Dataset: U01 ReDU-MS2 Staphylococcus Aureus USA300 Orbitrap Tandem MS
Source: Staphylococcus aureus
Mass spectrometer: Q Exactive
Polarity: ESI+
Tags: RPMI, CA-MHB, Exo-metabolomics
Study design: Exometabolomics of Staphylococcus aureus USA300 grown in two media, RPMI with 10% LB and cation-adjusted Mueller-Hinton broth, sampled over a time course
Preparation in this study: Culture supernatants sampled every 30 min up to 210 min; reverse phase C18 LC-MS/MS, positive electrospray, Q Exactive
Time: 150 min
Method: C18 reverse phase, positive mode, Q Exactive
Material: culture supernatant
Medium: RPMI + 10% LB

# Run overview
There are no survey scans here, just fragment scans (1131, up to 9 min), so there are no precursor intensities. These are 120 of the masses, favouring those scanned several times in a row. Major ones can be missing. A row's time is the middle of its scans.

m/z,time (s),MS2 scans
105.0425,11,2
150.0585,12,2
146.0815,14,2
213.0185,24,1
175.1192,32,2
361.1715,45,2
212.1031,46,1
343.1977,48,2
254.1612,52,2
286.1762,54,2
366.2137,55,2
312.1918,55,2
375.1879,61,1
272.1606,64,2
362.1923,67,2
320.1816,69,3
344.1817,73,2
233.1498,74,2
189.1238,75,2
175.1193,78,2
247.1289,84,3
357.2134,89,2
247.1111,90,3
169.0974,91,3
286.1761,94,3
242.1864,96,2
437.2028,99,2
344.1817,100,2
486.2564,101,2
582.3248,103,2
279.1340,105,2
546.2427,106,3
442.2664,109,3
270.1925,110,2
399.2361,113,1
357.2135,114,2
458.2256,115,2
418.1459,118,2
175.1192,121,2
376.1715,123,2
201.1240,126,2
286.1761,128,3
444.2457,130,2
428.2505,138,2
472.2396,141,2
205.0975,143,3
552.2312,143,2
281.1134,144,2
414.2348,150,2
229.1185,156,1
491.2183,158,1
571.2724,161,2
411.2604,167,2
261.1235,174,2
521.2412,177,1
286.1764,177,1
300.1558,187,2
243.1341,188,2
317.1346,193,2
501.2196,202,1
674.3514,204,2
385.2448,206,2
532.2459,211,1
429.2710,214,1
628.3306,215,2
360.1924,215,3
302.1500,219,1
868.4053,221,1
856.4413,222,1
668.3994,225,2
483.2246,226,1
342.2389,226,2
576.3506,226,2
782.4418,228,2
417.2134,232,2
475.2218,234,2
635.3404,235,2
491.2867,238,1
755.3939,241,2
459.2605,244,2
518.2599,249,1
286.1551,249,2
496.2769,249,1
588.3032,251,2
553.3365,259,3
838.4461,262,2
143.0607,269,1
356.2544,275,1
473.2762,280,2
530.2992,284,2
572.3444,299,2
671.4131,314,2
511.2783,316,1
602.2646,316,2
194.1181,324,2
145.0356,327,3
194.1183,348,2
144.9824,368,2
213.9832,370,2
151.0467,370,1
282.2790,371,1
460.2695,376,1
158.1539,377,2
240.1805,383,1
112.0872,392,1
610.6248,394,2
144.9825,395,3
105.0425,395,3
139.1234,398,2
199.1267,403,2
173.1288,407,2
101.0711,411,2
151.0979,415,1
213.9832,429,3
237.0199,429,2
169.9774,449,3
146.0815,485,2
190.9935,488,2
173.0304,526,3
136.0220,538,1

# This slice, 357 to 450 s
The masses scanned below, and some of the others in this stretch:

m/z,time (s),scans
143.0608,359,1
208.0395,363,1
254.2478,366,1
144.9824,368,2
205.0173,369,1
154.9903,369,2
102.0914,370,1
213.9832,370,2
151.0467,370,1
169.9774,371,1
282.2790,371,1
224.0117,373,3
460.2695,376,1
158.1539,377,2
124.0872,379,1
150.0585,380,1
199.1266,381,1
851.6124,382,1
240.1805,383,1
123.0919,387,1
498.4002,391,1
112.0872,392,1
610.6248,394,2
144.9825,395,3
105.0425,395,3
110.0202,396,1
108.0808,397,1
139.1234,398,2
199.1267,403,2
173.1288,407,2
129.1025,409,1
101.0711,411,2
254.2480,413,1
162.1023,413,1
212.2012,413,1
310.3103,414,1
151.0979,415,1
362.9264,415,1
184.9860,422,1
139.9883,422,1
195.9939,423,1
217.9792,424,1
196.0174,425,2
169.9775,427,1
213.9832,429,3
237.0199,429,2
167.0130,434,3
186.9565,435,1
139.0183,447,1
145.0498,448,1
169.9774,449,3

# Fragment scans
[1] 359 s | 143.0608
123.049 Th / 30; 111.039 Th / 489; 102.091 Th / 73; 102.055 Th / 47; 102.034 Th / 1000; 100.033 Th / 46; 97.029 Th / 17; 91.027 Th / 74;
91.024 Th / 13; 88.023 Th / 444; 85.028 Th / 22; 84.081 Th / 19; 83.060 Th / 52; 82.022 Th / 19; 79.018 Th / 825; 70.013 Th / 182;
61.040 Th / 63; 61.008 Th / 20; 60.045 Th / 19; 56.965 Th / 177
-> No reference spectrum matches. No confident formula. Low-mass fragments fit 102.034 C7H4N+.

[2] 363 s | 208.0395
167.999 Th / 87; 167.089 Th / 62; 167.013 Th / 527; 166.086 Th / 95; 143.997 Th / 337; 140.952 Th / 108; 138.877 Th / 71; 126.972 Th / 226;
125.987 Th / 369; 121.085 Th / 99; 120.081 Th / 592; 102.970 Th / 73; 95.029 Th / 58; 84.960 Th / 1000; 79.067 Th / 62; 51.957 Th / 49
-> Likely calcium adduct ion: CaC7H10N3O2+.

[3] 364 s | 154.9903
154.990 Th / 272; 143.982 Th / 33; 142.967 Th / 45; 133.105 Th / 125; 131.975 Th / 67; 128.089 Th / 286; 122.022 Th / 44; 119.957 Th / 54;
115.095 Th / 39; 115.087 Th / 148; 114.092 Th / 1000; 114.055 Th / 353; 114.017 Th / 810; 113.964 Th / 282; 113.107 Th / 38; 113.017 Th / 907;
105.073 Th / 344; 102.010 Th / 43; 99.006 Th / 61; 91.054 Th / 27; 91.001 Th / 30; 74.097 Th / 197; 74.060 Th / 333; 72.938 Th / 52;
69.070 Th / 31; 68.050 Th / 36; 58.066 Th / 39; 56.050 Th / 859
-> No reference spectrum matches. No confident formula.

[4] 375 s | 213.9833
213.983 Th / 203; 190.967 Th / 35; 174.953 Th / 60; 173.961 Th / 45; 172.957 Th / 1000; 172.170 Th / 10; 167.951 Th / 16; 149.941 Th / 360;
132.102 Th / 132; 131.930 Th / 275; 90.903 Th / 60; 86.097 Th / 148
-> Likely inorganic or metal-containing ion.

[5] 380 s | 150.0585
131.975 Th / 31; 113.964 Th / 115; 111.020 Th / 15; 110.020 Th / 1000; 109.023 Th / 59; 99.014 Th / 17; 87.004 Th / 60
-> Ion formula probably C5H12NO2S+. The call may need more than this one scan. Some main peaks are unassigned, so the spectrum may be mixed.

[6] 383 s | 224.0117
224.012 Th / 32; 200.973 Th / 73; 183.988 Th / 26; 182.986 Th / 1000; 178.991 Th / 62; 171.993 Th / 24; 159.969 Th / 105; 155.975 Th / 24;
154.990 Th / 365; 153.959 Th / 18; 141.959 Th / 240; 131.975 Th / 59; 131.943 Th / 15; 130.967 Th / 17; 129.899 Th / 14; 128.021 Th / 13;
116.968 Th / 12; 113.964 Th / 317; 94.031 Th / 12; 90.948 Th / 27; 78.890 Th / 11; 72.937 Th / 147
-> Likely inorganic or metal-containing ion.

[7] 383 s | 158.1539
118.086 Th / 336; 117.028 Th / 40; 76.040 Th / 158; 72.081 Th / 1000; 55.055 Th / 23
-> C9H20NO+; most likely C9H19NO as [M+H]+. No structure assigned.
Peak assignments:
- 72.081 C4H10N+

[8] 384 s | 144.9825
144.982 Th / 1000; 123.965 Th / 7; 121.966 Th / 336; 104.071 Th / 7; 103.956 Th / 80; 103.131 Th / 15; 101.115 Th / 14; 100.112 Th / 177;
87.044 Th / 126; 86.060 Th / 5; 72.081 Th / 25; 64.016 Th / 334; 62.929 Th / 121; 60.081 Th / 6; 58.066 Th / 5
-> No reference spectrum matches. No confident formula.

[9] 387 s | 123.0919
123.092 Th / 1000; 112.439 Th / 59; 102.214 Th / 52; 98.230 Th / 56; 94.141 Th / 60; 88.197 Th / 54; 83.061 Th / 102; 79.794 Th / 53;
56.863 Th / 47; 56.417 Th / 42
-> Ion formula C7H11N2+; adduct and structure open. This scan alone may not settle the call.

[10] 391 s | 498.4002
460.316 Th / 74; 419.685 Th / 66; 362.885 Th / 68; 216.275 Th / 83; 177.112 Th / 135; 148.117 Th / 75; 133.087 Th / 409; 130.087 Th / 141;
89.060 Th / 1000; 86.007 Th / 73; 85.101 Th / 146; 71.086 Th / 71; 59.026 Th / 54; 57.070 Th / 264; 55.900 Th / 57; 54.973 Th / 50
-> [M+NH4]+ of C25H52O8; a weak lead is CCCCCCCCCCCOCCOCCOCCOCCOCCOCCOCCO or something close to it.
Peak assignments:
- 57.070 C4H9+
- 71.086 C5H11+
- 85.101 C6H13+
- 89.060 C4H9O2+
- 133.087 C6H13O3+
- 177.112 C8H17O4+

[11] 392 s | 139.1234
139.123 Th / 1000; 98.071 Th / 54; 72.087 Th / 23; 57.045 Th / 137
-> C8H15N2+; most likely C8H14N2 as [M+H]+. No structure assigned. This scan alone may not settle the call.
Peak assignments:
- 57.045 C2H5N2+
- 139.123 precursor

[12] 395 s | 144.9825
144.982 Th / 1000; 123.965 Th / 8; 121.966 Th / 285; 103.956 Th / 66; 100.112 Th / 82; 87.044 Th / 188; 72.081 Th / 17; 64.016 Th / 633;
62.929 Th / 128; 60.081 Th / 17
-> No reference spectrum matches. No confident formula.

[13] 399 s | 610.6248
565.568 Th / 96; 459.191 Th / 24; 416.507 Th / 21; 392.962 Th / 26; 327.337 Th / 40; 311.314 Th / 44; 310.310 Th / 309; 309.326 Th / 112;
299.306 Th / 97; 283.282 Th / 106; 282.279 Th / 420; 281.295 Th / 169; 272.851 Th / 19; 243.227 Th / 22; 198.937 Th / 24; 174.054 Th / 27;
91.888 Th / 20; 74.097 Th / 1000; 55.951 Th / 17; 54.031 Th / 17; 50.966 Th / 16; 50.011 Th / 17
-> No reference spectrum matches. Candidate ion formulas, none certain: C38H80N3O2+ 0.56. The first would be C38H79N3O2 as [M+H]+. If C38H80N3O2+: peaks explained: 565.568 C36H73N2O2+, 327.337 C20H43N2O+, 310.310 C20H40NO+, 309.326 C20H41N2+, 299.306 C18H39N2O+, 282.279 C18H36NO+, 281.295 C18H37N2+, 74.097 C4H12N+.

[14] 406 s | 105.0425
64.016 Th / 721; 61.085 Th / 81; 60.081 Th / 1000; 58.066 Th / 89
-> Ion formula probably C4H6N2Na+. This scan alone may not settle the call.

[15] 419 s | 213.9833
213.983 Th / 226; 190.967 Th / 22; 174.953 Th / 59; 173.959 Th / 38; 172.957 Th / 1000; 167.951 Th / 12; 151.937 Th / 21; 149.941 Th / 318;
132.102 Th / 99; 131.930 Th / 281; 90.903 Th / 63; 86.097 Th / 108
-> Likely inorganic or metal-containing ion.

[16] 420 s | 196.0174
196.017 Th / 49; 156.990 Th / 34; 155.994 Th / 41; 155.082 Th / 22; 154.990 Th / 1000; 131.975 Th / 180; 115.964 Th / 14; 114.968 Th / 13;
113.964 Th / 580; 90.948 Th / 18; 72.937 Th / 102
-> Likely inorganic or metal-containing ion.

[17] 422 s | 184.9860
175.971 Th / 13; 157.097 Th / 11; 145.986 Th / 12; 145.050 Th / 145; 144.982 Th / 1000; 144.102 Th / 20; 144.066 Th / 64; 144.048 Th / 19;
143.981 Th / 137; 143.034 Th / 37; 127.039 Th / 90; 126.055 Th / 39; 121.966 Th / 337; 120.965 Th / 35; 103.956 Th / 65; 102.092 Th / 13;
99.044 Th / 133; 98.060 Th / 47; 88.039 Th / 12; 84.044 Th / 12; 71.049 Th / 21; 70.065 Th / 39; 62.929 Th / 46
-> Likely inorganic or metal-containing ion.

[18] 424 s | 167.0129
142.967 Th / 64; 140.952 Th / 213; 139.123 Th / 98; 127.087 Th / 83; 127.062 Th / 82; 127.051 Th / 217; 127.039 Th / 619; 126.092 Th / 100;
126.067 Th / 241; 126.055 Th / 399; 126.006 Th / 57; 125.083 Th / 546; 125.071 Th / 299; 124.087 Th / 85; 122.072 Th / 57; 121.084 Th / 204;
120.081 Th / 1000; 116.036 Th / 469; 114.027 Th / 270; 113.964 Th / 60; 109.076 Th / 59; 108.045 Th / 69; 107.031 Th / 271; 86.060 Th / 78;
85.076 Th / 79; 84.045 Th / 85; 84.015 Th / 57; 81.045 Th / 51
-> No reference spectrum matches. No confident formula.

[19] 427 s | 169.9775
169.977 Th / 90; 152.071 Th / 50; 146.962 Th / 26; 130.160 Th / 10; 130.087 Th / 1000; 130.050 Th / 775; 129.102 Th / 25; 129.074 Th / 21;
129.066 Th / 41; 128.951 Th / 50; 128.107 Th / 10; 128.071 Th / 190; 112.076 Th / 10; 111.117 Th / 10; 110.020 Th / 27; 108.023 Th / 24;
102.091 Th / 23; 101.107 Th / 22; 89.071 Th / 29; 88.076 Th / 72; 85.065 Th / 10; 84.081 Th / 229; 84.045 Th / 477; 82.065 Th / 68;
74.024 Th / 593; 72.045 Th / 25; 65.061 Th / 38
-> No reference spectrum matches. No confident formula. Low-mass fragments fit 74.024 C2H4NO2+.

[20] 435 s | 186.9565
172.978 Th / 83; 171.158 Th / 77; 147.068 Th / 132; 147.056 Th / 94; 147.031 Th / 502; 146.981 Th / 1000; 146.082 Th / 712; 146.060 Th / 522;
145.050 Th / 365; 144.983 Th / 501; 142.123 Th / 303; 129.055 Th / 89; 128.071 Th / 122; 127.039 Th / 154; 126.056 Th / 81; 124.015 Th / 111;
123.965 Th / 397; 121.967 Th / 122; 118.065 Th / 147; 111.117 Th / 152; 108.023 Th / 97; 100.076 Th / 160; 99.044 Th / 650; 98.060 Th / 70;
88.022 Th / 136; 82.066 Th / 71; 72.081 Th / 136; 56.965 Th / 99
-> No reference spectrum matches. No confident formula.

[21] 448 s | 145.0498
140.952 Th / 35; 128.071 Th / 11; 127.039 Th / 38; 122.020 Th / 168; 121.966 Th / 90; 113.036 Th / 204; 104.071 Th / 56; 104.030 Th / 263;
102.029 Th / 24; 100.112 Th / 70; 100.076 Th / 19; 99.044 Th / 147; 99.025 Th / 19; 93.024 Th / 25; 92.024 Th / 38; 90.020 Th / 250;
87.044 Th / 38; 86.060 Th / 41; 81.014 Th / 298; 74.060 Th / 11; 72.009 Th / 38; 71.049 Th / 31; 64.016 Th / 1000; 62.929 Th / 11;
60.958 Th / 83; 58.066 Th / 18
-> Ion formula C6H9O4+; adduct and structure open.

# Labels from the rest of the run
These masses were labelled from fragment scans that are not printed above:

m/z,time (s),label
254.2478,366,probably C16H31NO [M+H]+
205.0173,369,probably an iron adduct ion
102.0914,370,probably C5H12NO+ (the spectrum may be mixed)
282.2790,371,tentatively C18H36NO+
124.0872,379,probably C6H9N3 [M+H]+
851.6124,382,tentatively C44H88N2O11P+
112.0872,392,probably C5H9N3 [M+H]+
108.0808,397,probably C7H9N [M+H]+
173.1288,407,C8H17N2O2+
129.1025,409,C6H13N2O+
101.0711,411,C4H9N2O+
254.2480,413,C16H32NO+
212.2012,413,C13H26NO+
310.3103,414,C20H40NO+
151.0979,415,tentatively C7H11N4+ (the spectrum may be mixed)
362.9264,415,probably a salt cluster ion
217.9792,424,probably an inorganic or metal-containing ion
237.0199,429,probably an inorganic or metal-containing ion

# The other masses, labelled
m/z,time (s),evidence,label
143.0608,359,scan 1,not assigned
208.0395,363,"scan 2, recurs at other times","probably a calcium adduct ion (perhaps background, or a peak's tail)"
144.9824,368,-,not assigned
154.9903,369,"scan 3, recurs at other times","not assigned (perhaps background, or a peak's tail)"
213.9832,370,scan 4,probably an inorganic or metal-containing ion
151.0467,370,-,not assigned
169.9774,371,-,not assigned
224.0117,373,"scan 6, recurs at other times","probably an inorganic or metal-containing ion (perhaps background, or a peak's tail)"
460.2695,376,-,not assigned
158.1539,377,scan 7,probably C9H19NO [M+H]+
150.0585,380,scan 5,tentatively C5H12NO2S+ (the spectrum may be mixed)
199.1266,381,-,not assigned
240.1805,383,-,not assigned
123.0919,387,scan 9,probably C7H11N2+
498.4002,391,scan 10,"tentatively CCCCCCCCCCCOCCOCCOCCOCCOCCOCCOCCO or an isomer, C25H52O8 [M+NH4]+, usually a lab contaminant"
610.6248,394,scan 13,not assigned
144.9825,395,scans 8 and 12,not assigned
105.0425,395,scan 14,tentatively C4H6N2Na+
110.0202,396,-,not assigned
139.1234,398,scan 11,probably C8H14N2 [M+H]+
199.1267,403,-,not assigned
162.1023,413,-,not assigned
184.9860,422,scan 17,probably an inorganic or metal-containing ion
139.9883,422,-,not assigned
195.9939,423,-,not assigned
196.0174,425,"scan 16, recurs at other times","probably an inorganic or metal-containing ion (perhaps background, or a peak's tail)"
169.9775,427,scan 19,not assigned
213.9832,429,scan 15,probably an inorganic or metal-containing ion
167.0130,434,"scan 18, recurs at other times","not assigned (perhaps background, or a peak's tail)"
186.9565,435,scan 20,not assigned
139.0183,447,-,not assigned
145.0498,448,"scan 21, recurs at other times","probably C6H9O4+ (perhaps background, or a peak's tail)"
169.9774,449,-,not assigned